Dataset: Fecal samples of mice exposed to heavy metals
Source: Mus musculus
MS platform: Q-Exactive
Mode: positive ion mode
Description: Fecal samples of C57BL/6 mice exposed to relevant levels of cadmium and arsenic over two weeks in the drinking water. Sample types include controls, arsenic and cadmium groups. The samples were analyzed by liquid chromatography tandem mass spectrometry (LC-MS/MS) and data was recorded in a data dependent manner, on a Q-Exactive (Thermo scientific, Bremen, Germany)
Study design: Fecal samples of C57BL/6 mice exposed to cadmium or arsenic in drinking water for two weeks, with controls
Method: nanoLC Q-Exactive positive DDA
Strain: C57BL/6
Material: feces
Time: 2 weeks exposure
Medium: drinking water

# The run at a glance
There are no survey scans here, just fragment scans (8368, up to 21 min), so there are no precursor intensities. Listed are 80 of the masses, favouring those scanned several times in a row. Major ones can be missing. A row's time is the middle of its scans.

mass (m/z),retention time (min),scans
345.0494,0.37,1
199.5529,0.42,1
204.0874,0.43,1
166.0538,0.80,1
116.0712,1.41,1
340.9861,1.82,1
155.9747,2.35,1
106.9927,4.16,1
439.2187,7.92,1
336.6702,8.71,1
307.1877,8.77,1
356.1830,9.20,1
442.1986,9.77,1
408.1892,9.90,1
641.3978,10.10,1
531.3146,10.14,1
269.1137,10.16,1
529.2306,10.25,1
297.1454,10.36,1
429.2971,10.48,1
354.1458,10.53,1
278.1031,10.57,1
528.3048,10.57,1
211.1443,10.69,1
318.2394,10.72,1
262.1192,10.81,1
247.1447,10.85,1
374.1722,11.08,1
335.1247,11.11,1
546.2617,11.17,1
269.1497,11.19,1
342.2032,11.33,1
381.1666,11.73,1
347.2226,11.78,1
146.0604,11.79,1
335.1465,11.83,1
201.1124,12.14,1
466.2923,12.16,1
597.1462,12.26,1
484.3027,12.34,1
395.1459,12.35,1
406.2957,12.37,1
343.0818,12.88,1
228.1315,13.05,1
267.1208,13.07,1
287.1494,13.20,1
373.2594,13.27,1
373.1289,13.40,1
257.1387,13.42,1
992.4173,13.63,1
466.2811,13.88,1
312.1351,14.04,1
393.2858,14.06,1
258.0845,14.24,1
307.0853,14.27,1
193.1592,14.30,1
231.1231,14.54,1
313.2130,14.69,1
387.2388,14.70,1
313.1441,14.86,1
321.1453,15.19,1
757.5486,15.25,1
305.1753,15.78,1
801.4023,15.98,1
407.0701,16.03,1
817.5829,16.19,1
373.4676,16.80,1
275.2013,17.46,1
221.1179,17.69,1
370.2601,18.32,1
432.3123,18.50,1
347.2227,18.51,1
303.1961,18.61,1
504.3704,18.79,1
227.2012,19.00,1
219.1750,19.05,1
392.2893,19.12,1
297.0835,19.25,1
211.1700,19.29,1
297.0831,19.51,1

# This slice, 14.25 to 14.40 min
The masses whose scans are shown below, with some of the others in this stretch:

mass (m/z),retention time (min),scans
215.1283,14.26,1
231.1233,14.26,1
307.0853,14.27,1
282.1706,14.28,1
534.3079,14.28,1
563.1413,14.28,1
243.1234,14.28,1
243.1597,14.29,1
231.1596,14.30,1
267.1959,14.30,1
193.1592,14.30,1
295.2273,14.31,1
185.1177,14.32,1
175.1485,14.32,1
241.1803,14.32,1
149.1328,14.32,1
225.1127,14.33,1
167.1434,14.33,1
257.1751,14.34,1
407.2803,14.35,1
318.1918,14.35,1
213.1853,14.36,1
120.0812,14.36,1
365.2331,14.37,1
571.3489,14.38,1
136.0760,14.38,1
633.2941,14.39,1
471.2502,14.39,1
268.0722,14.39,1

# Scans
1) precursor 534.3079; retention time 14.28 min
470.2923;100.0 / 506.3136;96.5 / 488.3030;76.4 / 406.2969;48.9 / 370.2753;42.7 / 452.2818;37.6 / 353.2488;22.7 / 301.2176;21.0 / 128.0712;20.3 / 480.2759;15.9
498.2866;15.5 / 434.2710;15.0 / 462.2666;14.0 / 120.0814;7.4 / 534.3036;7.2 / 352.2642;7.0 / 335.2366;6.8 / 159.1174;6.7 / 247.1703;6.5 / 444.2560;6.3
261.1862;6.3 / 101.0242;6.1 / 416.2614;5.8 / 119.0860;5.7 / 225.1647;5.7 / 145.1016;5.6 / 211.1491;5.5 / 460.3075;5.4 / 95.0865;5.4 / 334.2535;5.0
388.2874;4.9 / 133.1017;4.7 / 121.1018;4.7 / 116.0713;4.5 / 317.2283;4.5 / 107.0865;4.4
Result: Best ion formula, uncertain: C29H44NO8+. Confidence 0.89.
Assigned peaks: 534.3036 = precursor | 506.3136 = C28H44NO7+ loss of CO | 498.2866 = C29H40NO6+ loss of 2 H2O | 488.3030 = C28H42NO6+ loss of CH2O2 | 480.2759 = C29H38NO5+ loss of 3 H2O | 470.2923 = C28H40NO5+ loss of CH2O2 + H2O | 462.2666 = C29H36NO4+ | 460.3075 = C27H42NO5+ loss of C2H2O3 | 452.2818 = C28H38NO4+ | 444.2560 = C29H34NO3+ | 434.2710 = C28H36NO3+ | 416.2614 = C28H34NO2+ | 406.2969 = C24H40NO4+ loss of C5H4O4 | 388.2874 = C24H38NO3+ loss of C5H6O5 | 370.2753 = C24H36NO2+ loss of C5H8O6 | 353.2488 = C24H33O2+ loss of C5H11NO6 | 352.2642 = C24H34NO+ loss of C5H10O7 | 334.2535 = C24H32N+ | 301.2176 = C20H29O2+ | 261.1862 = C17H25O2+ | 247.1703 = C16H23O2+ | 225.1647 = C17H21+ | 211.1491 = C16H19+ | 159.1174 = C12H15+ | 145.1016 = C11H13+ | 133.1017 = C10H13+ | 128.0712 = C6H10NO2+ | 121.1018 = C9H13+ | 120.0814 = C8H10N+ | 119.0860 = C9H11+ | 116.0713 = C5H10NO2+ | 107.0865 = C8H11+ | 101.0242 = C4H5O3+ | 95.0865 = C7H11+

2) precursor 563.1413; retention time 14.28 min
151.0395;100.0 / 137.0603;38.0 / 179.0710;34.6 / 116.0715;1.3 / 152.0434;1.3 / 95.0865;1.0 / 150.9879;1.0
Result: Best ion formula, uncertain: C26H27O14+. Confidence 0.59.
Assigned peaks: 179.0710 = C10H11O3+ | 151.0395 = C8H7O3+ | 137.0603 = C8H9O2+

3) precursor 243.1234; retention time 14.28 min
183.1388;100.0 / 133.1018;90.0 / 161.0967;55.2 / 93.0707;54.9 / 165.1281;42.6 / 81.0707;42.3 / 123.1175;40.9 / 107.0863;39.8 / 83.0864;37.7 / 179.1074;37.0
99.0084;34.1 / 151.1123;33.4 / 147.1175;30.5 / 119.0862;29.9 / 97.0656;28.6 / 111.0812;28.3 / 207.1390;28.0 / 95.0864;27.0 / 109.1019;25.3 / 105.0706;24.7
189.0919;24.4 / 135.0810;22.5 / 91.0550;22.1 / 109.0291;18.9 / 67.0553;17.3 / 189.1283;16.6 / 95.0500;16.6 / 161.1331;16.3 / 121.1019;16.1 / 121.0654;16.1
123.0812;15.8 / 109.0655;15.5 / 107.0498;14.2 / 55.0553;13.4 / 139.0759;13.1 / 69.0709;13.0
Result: C12H19O5+; most likely C12H18O5 as [M+H]+. No structure assigned. Confidence 0.75.
Assigned peaks: 189.0919 = C12H13O2+ loss of 3 H2O | 179.1074 = C11H15O2+ loss of CH2O2 + H2O | 165.1281 = C11H17O+ loss of CH2O4 | 161.0967 = C11H13O+ | 151.1123 = C10H15O+ loss of C2H4O4 | 147.1175 = C11H15+ loss of CH4O5 | 139.0759 = C8H11O2+ loss of C4H8O3 | 135.0810 = C9H11O+ loss of C3H8O4 | 133.1018 = C10H13+ loss of C2H6O5 | 123.1175 = C9H15+ loss of C3H4O5 | 123.0812 = C8H11O+ loss of C4H8O4 | 121.1019 = C9H13+ loss of C3H6O5 | 121.0654 = C8H9O+ loss of C4H10O4 | 119.0862 = C9H11+ loss of C3H8O5 | 111.0812 = C7H11O+ loss of C5H8O4 | 109.1019 = C8H13+ loss of C4H6O5 | 109.0655 = C7H9O+ loss of C5H10O4 | 109.0291 = C6H5O2+ loss of C6H14O3 | 107.0863 = C8H11+ loss of C4H8O5 | 107.0498 = C7H7O+ loss of C5H12O4 | 105.0706 = C8H9+ loss of C4H10O5 | 99.0084 = C4H3O3+ loss of C8H16O2 | 97.0656 = C6H9O+ loss of C6H10O4 | 95.0864 = C7H11+ loss of C5H8O5 | 95.0500 = C6H7O+ loss of C6H12O4 | 93.0707 = C7H9+ loss of C5H10O5 | 91.0550 = C7H7+ loss of C5H12O5 | 83.0864 = C6H11+ loss of C6H8O5 | 81.0707 = C6H9+ loss of C6H10O5 | 69.0709 = C5H9+ loss of C7H10O5 | 67.0553 = C5H7+ loss of C7H12O5 | 55.0553 = C4H7+ loss of C8H12O5

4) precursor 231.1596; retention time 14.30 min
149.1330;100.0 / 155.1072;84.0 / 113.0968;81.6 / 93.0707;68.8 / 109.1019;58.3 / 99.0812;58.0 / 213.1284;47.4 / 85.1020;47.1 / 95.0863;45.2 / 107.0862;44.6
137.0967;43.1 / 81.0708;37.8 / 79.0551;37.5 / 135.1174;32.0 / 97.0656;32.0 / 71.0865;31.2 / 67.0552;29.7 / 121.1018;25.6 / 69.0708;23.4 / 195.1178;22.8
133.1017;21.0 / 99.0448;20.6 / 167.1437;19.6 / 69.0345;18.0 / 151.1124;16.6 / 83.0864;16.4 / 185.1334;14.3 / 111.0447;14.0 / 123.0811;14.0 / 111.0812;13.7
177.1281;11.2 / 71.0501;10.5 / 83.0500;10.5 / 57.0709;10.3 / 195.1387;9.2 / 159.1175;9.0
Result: C12H23O4+; most likely C12H22O4 as [M+H]+. No structure assigned. Confidence 0.96.
Assigned peaks: 195.1387 = C12H19O2+ loss of 2 H2O | 177.1281 = C12H17O+ loss of 3 H2O | 167.1437 = C11H19O+ loss of CH2O2 + H2O | 159.1175 = C12H15+ | 155.1072 = C9H15O2+ loss of C3H8O2 | 151.1124 = C10H15O+ | 149.1330 = C11H17+ | 137.0967 = C9H13O+ | 135.1174 = C10H15+ | 133.1017 = C10H13+ | 123.0811 = C8H11O+ | 121.1018 = C9H13+ | 113.0968 = C7H13O+ loss of C5H10O3 | 111.0812 = C7H11O+ loss of C5H12O3 | 111.0447 = C6H7O2+ | 109.1019 = C8H13+ loss of C4H10O4 | 107.0862 = C8H11+ | 99.0812 = C6H11O+ loss of C6H12O3 | 99.0448 = C5H7O2+ loss of C7H16O2 | 97.0656 = C6H9O+ loss of C6H14O3 | 95.0863 = C7H11+ loss of C5H12O4 | 93.0707 = C7H9+ | 85.1020 = C6H13+ loss of C6H10O4 | 83.0864 = C6H11+ loss of C6H12O4 | 83.0500 = C5H7O+ loss of C7H16O3 | 81.0708 = C6H9+ loss of C6H14O4 | 79.0551 = C6H7+ | 71.0865 = C5H11+ loss of C7H12O4 | 71.0501 = C4H7O+ loss of C8H16O3 | 69.0708 = C5H9+ loss of C7H14O4 | 69.0345 = C4H5O+ loss of C8H18O3 | 67.0552 = C5H7+ loss of C7H16O4 | 57.0709 = C4H9+ loss of C8H14O4

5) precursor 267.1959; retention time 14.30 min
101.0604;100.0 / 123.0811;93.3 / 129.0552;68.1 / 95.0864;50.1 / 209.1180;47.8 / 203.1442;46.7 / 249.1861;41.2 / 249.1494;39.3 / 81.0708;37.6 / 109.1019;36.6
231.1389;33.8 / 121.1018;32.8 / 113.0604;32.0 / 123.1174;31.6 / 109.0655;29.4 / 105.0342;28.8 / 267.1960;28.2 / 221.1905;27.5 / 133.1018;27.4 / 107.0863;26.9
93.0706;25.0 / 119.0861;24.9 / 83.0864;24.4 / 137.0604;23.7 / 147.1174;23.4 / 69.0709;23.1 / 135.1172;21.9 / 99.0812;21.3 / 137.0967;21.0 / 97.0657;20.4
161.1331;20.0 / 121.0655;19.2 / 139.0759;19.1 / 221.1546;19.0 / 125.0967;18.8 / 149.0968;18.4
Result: The ion is C16H27O3+. Confidence 1.00.
Assigned peaks: 267.1960 = precursor | 249.1861 = C16H25O2+ loss of H2O | 221.1905 = C15H25O+ loss of CH2O2 | 221.1546 = C14H21O2+ loss of C2H6O | 209.1180 = C12H17O3+ loss of C4H10 | 203.1442 = C14H19O+ | 161.1331 = C12H17+ loss of C4H10O3 | 149.0968 = C10H13O+ loss of C6H14O2 | 147.1174 = C11H15+ loss of C5H12O3 | 139.0759 = C8H11O2+ loss of C8H16O | 137.0967 = C9H13O+ loss of C7H14O2 | 137.0604 = C8H9O2+ loss of C8H18O | 135.1172 = C10H15+ loss of C6H12O3 | 133.1018 = C10H13+ loss of C6H14O3 | 129.0552 = C6H9O3+ loss of C10H18 | 125.0967 = C8H13O+ loss of C8H14O2 | 123.1174 = C9H15+ loss of C7H12O3 | 123.0811 = C8H11O+ loss of C8H16O2 | 121.1018 = C9H13+ loss of C7H14O3 | 121.0655 = C8H9O+ loss of C8H18O2 | 119.0861 = C9H11+ loss of C7H16O3 | 113.0604 = C6H9O2+ loss of C10H18O | 109.1019 = C8H13+ loss of C8H14O3 | 109.0655 = C7H9O+ loss of C9H18O2 | 107.0863 = C8H11+ loss of C8H16O3 | 105.0342 = C7H5O+ | 101.0604 = C5H9O2+ loss of C11H18O | 99.0812 = C6H11O+ loss of C10H16O2 | 97.0657 = C6H9O+ loss of C10H18O2 | 95.0864 = C7H11+ loss of C9H16O3 | 93.0706 = C7H9+ loss of C9H18O3 | 83.0864 = C6H11+ loss of C10H16O3 | 81.0708 = C6H9+ loss of C10H18O3 | 69.0709 = C5H9+ loss of C11H18O3

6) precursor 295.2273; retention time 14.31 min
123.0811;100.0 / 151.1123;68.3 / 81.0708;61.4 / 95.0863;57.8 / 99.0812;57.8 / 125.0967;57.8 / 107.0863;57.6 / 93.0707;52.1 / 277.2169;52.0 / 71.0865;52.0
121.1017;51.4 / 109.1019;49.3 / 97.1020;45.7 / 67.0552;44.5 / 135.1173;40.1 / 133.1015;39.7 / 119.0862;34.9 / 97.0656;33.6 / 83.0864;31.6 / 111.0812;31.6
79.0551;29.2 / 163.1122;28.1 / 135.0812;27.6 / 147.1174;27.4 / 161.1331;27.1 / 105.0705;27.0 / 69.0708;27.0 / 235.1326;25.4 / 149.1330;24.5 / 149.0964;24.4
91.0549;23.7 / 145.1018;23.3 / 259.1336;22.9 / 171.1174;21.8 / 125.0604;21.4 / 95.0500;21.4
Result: The ion is C18H31O3+. Confidence 1.00.
Assigned peaks: 277.2169 = C18H29O2+ loss of H2O | 163.1122 = C11H15O+ loss of C7H16O2 | 161.1331 = C12H17+ loss of C6H14O3 | 151.1123 = C10H15O+ loss of C8H16O2 | 149.1330 = C11H17+ loss of C7H14O3 | 149.0964 = C10H13O+ loss of C8H18O2 | 147.1174 = C11H15+ loss of C7H16O3 | 145.1018 = C11H13+ | 135.1173 = C10H15+ loss of C8H16O3 | 135.0812 = C9H11O+ loss of C9H20O2 | 133.1015 = C10H13+ loss of C8H18O3 | 125.0967 = C8H13O+ loss of C10H18O2 | 125.0604 = C7H9O2+ loss of C11H22O | 123.0811 = C8H11O+ loss of C10H20O2 | 121.1017 = C9H13+ loss of C9H18O3 | 119.0862 = C9H11+ loss of C9H20O3 | 111.0812 = C7H11O+ loss of C11H20O2 | 109.1019 = C8H13+ loss of C10H18O3 | 107.0863 = C8H11+ loss of C10H20O3 | 105.0705 = C8H9+ loss of C10H22O3 | 99.0812 = C6H11O+ loss of C12H20O2 | 97.1020 = C7H13+ loss of C11H18O3 | 97.0656 = C6H9O+ loss of C12H22O2 | 95.0863 = C7H11+ | 95.0500 = C6H7O+ | 93.0707 = C7H9+ | 91.0549 = C7H7+ | 83.0864 = C6H11+ | 81.0708 = C6H9+ | 79.0551 = C6H7+ | 71.0865 = C5H11+ | 69.0708 = C5H9+ | 67.0552 = C5H7+

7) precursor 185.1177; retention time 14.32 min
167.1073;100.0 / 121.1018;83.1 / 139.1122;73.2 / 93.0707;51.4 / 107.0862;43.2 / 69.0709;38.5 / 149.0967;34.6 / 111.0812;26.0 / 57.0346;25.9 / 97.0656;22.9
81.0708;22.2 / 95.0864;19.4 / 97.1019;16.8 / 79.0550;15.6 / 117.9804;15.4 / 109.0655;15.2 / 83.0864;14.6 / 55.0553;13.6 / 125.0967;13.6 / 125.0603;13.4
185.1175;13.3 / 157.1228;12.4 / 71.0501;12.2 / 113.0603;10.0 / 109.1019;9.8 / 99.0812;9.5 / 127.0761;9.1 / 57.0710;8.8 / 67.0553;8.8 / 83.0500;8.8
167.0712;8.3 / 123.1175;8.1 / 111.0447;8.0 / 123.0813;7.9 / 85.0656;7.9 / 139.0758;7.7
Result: C10H17O3+; most likely C10H16O3 as [M+H]+. No structure assigned. Confidence 0.83.
Assigned peaks: 185.1175 = precursor | 167.1073 = C10H15O2+ loss of H2O | 157.1228 = C9H17O2+ loss of CO | 149.0967 = C10H13O+ loss of 2 H2O | 139.1122 = C9H15O+ loss of CH2O2 | 139.0758 = C8H11O2+ loss of C2H6O | 127.0761 = C7H11O2+ loss of C3H6O | 125.0967 = C8H13O+ loss of C2H4O2 | 125.0603 = C7H9O2+ loss of C3H8O | 123.1175 = C9H15+ loss of CH2O3 | 123.0813 = C8H11O+ loss of C2H6O2 | 121.1018 = C9H13+ loss of CH2O2 + H2O | 113.0603 = C6H9O2+ loss of C4H8O | 111.0812 = C7H11O+ loss of C3H6O2 | 111.0447 = C6H7O2+ loss of C4H10O | 109.1019 = C8H13+ loss of C2H4O3 | 109.0655 = C7H9O+ loss of C3H8O2 | 107.0862 = C8H11+ loss of C2H6O3 | 99.0812 = C6H11O+ loss of C4H6O2 | 97.1019 = C7H13+ loss of C3H4O3 | 97.0656 = C6H9O+ loss of C4H8O2 | 95.0864 = C7H11+ loss of C3H6O3 | 93.0707 = C7H9+ loss of C3H8O3 | 85.0656 = C5H9O+ loss of C5H8O2 | 83.0864 = C6H11+ loss of C4H6O3 | 83.0500 = C5H7O+ loss of C5H10O2 | 81.0708 = C6H9+ loss of C4H8O3 | 79.0550 = C6H7+ loss of C4H10O3 | 71.0501 = C4H7O+ loss of C6H10O2 | 69.0709 = C5H9+ loss of C5H8O3 | 67.0553 = C5H7+ loss of C5H10O3 | 57.0710 = C4H9+ loss of C6H8O3 | 57.0346 = C3H5O+ loss of C7H12O2 | 55.0553 = C4H7+ loss of C6H10O3

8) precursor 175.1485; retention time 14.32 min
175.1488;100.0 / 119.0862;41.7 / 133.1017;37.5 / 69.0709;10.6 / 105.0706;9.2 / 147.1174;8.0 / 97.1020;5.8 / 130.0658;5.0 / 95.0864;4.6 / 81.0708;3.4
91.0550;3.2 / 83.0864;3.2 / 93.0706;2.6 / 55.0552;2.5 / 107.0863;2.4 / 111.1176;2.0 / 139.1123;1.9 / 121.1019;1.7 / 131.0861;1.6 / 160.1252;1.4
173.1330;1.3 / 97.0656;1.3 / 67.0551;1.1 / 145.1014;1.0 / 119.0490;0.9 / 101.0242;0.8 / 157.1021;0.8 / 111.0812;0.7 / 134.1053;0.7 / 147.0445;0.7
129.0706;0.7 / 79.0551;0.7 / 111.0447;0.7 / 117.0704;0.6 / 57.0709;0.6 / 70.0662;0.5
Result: The ion is C13H19+. Confidence 1.00.
Possible structures for C13H20O [M+H-H2O]+ (probability): 2,5,5-trimethyl-1,3,6,7-tetrahydronaphthalen-2-ol, CC1(O)CC=C2C(=CCCC2(C)C)C1, p=12% | CC1=CC2=CC(O)CC(C)(C)C2CC1 (in silico), p=3% | none of these, p=85%
Assigned peaks: 175.1488 = precursor | 147.1174 = C11H15+ loss of C2H4 | 133.1017 = C10H13+ loss of C3H6 | 121.1019 = C9H13+ loss of C4H6 | 119.0862 = C9H11+ loss of C4H8 | 111.1176 = C8H15+ loss of C5H4 | 107.0863 = C8H11+ loss of C5H8 | 105.0706 = C8H9+ loss of C5H10 | 97.1020 = C7H13+ loss of C6H6 | 95.0864 = C7H11+ loss of C6H8 | 93.0706 = C7H9+ loss of C6H10 | 91.0550 = C7H7+ loss of C6H12 | 83.0864 = C6H11+ loss of C7H8 | 81.0708 = C6H9+ loss of C7H10 | 69.0709 = C5H9+ loss of C8H10 | 55.0552 = C4H7+ loss of C9H12

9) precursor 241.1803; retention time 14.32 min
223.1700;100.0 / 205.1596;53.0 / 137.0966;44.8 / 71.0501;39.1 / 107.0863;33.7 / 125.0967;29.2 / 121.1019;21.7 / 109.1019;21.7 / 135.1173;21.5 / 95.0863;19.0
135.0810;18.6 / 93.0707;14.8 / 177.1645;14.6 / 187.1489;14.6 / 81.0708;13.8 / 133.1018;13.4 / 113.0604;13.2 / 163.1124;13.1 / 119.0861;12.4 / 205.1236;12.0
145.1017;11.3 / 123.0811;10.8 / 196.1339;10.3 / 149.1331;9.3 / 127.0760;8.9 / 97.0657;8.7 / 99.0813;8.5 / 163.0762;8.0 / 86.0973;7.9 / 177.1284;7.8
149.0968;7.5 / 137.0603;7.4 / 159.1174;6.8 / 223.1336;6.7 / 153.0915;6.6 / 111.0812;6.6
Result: C14H25O3+; most likely C14H24O3 as [M+H]+. No structure assigned. Confidence 0.73.
Assigned peaks: 223.1700 = C14H23O2+ loss of H2O | 205.1596 = C14H21O+ loss of 2 H2O | 187.1489 = C14H19+ loss of 3 H2O | 177.1645 = C13H21+ loss of CH2O2 + H2O | 177.1284 = C12H17O+ | 163.1124 = C11H15O+ | 159.1174 = C12H15+ | 153.0915 = C9H13O2+ loss of C5H12O | 149.1331 = C11H17+ loss of C3H8O3 | 145.1017 = C11H13+ | 137.0966 = C9H13O+ loss of C5H12O2 | 135.1173 = C10H15+ loss of C4H10O3 | 127.0760 = C7H11O2+ loss of C7H14O | 125.0967 = C8H13O+ loss of C6H12O2 | 123.0811 = C8H11O+ loss of C6H14O2 | 121.1019 = C9H13+ loss of C5H12O3 | 119.0861 = C9H11+ | 113.0604 = C6H9O2+ loss of C8H16O | 111.0812 = C7H11O+ loss of C7H14O2 | 109.1019 = C8H13+ loss of C6H12O3 | 107.0863 = C8H11+ loss of C6H14O3 | 99.0813 = C6H11O+ loss of C8H14O2 | 97.0657 = C6H9O+ loss of C8H16O2 | 95.0863 = C7H11+ loss of C7H14O3 | 93.0707 = C7H9+ loss of C7H16O3 | 81.0708 = C6H9+ loss of C8H16O3 | 71.0501 = C4H7O+ loss of C10H18O2

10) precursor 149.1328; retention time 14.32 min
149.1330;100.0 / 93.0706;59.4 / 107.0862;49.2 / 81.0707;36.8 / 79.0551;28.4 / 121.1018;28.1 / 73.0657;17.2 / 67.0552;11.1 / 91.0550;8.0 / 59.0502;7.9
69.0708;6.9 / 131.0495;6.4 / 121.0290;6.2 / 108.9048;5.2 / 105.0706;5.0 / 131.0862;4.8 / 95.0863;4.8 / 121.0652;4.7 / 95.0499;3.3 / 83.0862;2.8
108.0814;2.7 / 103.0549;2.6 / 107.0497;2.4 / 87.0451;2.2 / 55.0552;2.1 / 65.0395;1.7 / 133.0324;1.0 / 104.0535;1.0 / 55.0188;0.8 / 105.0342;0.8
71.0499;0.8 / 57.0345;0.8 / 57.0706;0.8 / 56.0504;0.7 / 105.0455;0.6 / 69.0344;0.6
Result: The ion is C11H17+. Confidence 1.00.
Assigned peaks: 149.1330 = precursor | 121.1018 = C9H13+ loss of C2H4 | 107.0862 = C8H11+ loss of C3H6 | 105.0706 = C8H9+ loss of C3H8 | 95.0863 = C7H11+ loss of C4H6 | 93.0706 = C7H9+ loss of C4H8 | 91.0550 = C7H7+ loss of C4H10 | 83.0862 = C6H11+ loss of C5H6 | 81.0707 = C6H9+ loss of C5H8 | 79.0551 = C6H7+ loss of C5H10 | 69.0708 = C5H9+ loss of C6H8 | 67.0552 = C5H7+ loss of C6H10

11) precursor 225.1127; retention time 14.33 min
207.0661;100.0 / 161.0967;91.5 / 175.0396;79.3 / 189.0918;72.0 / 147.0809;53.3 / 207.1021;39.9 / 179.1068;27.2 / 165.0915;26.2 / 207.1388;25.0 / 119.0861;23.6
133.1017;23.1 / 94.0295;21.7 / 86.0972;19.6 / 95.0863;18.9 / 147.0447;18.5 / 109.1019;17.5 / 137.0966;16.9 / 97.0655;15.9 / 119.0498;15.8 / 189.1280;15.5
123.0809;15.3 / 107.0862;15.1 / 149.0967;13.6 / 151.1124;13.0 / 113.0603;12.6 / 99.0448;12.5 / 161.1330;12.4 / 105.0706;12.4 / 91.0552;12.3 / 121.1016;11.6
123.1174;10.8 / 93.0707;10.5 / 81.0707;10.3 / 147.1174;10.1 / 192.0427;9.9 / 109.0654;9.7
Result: Mass differences fit H2O to 207.1021, 2 H2O to 189.0918, CH2O2 to 179.1068, CH2O2 + H2O to 161.0967. Low-mass fragments fit 151.1124 C10H15O+, 147.1174 C11H15+, 133.1017 C10H13+, 123.1174 C9H15+, 121.1016 C9H13+, 119.0861 C9H11+, 113.0603 C6H9O2+, 109.1019 C8H13+, 109.0654 C7H9O+, 107.0862 C8H11+, 105.0706 C8H9+, 99.0448 C5H7O2+, 97.0655 C6H9O+, 95.0863 C7H11+, 93.0707 C7H9+, 91.0552 C7H7+, 86.0972 C5H12N+, 81.0707 C6H9+. Commonly read as 86.0972 (leucine or isoleucine immonium), though other structures fit.

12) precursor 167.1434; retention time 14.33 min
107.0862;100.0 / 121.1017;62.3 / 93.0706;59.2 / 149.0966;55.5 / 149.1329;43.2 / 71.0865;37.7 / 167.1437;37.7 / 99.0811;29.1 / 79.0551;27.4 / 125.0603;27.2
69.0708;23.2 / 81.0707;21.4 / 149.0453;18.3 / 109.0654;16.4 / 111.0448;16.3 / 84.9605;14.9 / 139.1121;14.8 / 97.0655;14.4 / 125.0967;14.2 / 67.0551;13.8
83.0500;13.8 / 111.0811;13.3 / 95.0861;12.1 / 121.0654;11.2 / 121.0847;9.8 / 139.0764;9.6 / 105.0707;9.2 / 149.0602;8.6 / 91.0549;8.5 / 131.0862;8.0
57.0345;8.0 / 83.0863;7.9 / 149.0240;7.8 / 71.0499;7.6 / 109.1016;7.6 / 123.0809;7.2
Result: The ion is C11H19O+. Confidence 1.00.
Assigned peaks: 167.1437 = precursor | 149.1329 = C11H17+ loss of H2O | 139.1121 = C9H15O+ loss of C2H4 | 125.0967 = C8H13O+ loss of C3H6 | 123.0809 = C8H11O+ loss of C3H8 | 121.1017 = C9H13+ loss of C2H6O | 111.0811 = C7H11O+ loss of C4H8 | 109.1016 = C8H13+ loss of C3H6O | 109.0654 = C7H9O+ loss of C4H10 | 107.0862 = C8H11+ loss of C3H8O | 105.0707 = C8H9+ | 99.0811 = C6H11O+ loss of C5H8 | 97.0655 = C6H9O+ loss of C5H10 | 95.0861 = C7H11+ loss of C4H8O | 93.0706 = C7H9+ loss of C4H10O | 91.0549 = C7H7+ | 83.0863 = C6H11+ loss of C5H8O | 83.0500 = C5H7O+ loss of C6H12 | 81.0707 = C6H9+ loss of C5H10O | 79.0551 = C6H7+ loss of C5H12O | 71.0865 = C5H11+ loss of C6H8O | 71.0499 = C4H7O+ loss of C7H12 | 69.0708 = C5H9+ loss of C6H10O | 67.0551 = C5H7+ loss of C6H12O | 57.0345 = C3H5O+ loss of C8H14

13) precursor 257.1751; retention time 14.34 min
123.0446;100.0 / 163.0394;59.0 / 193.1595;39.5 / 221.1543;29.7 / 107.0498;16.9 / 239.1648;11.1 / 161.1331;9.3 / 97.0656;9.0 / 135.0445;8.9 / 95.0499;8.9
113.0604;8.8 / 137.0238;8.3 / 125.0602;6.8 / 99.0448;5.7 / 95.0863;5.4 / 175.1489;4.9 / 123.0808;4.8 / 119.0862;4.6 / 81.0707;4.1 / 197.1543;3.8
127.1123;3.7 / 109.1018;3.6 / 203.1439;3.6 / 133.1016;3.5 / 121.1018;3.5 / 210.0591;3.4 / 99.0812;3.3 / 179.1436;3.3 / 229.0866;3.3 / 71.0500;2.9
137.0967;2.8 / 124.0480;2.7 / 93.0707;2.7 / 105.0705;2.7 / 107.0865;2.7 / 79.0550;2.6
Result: C14H25O4+; most likely C14H24O4 as [M+H]+. No structure assigned. Confidence 0.91.
Assigned peaks: 239.1648 = C14H23O3+ loss of H2O | 221.1543 = C14H21O2+ loss of 2 H2O | 193.1595 = C13H21O+ loss of CH2O2 + H2O | 175.1489 = C13H19+ | 161.1331 = C12H17+ | 135.0445 = C8H7O2+ | 125.0602 = C7H9O2+ loss of C7H16O2 | 123.0808 = C8H11O+ loss of C6H14O3 | 123.0446 = C7H7O2+ | 119.0862 = C9H11+ | 113.0604 = C6H9O2+ loss of C8H16O2 | 107.0498 = C7H7O+ | 99.0448 = C5H7O2+ loss of C9H18O2 | 97.0656 = C6H9O+ loss of C8H16O3 | 95.0863 = C7H11+ loss of C7H14O4 | 95.0499 = C6H7O+ loss of C8H18O3 | 81.0707 = C6H9+ loss of C8H16O4

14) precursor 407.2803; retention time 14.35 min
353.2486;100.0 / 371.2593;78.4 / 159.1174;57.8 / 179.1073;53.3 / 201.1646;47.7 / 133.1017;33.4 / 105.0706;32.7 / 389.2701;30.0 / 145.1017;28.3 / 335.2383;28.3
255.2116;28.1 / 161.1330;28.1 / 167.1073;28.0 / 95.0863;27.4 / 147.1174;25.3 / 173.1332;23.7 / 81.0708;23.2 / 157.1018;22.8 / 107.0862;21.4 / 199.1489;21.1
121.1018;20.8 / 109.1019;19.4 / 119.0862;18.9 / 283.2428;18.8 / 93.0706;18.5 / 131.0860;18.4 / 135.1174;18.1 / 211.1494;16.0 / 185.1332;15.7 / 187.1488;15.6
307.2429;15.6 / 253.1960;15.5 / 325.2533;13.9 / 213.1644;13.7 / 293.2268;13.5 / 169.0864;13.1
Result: C24H39O5+; most likely C24H38O5 as [M+H]+. No structure assigned. Confidence 0.97. Class: Steroids and steroid derivatives.
Assigned peaks: 389.2701 = C24H37O4+ loss of H2O | 371.2593 = C24H35O3+ loss of 2 H2O | 353.2486 = C24H33O2+ loss of 3 H2O | 335.2383 = C24H31O+ | 325.2533 = C23H33O+ | 307.2429 = C23H31+ | 293.2268 = C22H29+ | 283.2428 = C21H31+ loss of C3H8O5 | 255.2116 = C19H27+ loss of C5H12O5 | 213.1644 = C16H21+ loss of C8H18O5 | 211.1494 = C16H19+ | 201.1646 = C15H21+ | 199.1489 = C15H19+ | 187.1488 = C14H19+ | 185.1332 = C14H17+ | 179.1073 = C11H15O2+ | 173.1332 = C13H17+ | 169.0864 = C9H13O3+ | 167.1073 = C10H15O2+ | 161.1330 = C12H17+ | 159.1174 = C12H15+ | 157.1018 = C12H13+ | 147.1174 = C11H15+ | 145.1017 = C11H13+ | 135.1174 = C10H15+ | 133.1017 = C10H13+ | 131.0860 = C10H11+ | 121.1018 = C9H13+ | 119.0862 = C9H11+ | 109.1019 = C8H13+ | 107.0862 = C8H11+ | 105.0706 = C8H9+ | 95.0863 = C7H11+ | 93.0706 = C7H9+ | 81.0708 = C6H9+

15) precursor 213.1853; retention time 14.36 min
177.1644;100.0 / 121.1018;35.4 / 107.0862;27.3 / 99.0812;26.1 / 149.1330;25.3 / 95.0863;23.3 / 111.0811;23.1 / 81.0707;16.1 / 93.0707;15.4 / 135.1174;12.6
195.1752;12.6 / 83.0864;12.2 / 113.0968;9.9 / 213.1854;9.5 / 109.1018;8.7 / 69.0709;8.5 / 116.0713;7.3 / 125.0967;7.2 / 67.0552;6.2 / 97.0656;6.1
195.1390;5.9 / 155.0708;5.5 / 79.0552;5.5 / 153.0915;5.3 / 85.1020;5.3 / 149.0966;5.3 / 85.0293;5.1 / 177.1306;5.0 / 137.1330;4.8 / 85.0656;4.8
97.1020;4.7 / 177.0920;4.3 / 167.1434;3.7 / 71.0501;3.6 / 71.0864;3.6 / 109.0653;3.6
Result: C13H25O2+; most likely C13H24O2 as [M+H]+. No structure assigned. Confidence 0.86.
Assigned peaks: 213.1854 = precursor | 195.1752 = C13H23O+ loss of H2O | 177.1644 = C13H21+ loss of 2 H2O | 149.1330 = C11H17+ | 137.1330 = C10H17+ loss of C3H8O2 | 135.1174 = C10H15+ | 125.0967 = C8H13O+ loss of C5H12O | 113.0968 = C7H13O+ loss of C6H12O | 111.0811 = C7H11O+ loss of C6H14O | 109.1018 = C8H13+ loss of C5H12O2 | 107.0862 = C8H11+ | 99.0812 = C6H11O+ loss of C7H14O | 97.1020 = C7H13+ loss of C6H12O2 | 97.0656 = C6H9O+ loss of C7H16O | 95.0863 = C7H11+ loss of C6H14O2 | 93.0707 = C7H9+ | 85.1020 = C6H13+ loss of C7H12O2 | 85.0656 = C5H9O+ loss of C8H16O | 85.0293 = C4H5O2+ loss of C9H20 | 83.0864 = C6H11+ loss of C7H14O2 | 81.0707 = C6H9+ loss of C7H16O2 | 79.0552 = C6H7+ | 69.0709 = C5H9+ loss of C8H16O2 | 67.0552 = C5H7+ loss of C8H18O2

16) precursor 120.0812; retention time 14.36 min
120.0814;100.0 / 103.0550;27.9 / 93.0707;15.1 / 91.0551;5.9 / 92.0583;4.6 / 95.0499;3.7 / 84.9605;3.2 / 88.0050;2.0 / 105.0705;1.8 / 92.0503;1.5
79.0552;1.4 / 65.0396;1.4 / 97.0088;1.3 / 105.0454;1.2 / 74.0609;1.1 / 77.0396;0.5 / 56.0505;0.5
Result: The ion is C8H10N+. Confidence 1.00.
Assigned peaks: 120.0814 = precursor | 103.0550 = C8H7+ loss of NH3 | 93.0707 = C7H9+ loss of HCN | 92.0503 = C6H6N+ loss of C2H4 | 91.0551 = C7H7+ loss of CH3N | 79.0552 = C6H7+ loss of C2H3N | 65.0396 = C5H5+ loss of C3H5N

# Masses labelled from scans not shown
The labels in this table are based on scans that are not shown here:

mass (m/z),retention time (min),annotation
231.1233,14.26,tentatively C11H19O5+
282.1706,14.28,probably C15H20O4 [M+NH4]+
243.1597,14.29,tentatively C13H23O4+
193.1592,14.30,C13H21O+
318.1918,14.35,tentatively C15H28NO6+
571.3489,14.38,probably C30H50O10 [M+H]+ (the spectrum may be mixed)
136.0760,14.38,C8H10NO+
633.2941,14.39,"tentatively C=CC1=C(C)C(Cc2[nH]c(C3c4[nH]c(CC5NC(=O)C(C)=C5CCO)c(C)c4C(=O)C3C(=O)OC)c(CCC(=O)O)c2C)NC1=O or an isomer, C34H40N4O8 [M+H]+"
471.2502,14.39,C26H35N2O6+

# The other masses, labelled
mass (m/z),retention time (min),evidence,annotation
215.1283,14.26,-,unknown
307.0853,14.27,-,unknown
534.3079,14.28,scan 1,tentatively C29H44NO8+
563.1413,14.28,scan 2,tentatively C26H27O14+
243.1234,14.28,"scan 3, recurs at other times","probably C12H18O5 [M+H]+ (perhaps background, or a peak's tail)"
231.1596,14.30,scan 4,probably C12H22O4 [M+H]+
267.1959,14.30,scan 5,C16H27O3+
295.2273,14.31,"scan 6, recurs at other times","C18H31O3+ (perhaps background, or a peak's tail)"
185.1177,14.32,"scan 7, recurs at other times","probably C10H16O3 [M+H]+ (perhaps background, or a peak's tail)"
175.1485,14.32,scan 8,C13H19+
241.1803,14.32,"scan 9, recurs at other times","probably C14H24O3 [M+H]+ (perhaps background, or a peak's tail)"
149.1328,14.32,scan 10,C11H17+
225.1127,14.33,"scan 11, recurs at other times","unknown (perhaps background, or a peak's tail)"
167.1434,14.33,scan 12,C11H19O+
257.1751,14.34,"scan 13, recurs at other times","probably C14H24O4 [M+H]+ (perhaps background, or a peak's tail)"
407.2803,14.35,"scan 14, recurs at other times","probably C24H38O5 [M+H]+ (perhaps background, or a peak's tail)"
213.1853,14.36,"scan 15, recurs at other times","probably C13H24O2 [M+H]+ (perhaps background, or a peak's tail)"
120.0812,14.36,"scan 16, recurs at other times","C8H10N+ (perhaps background, or a peak's tail)"
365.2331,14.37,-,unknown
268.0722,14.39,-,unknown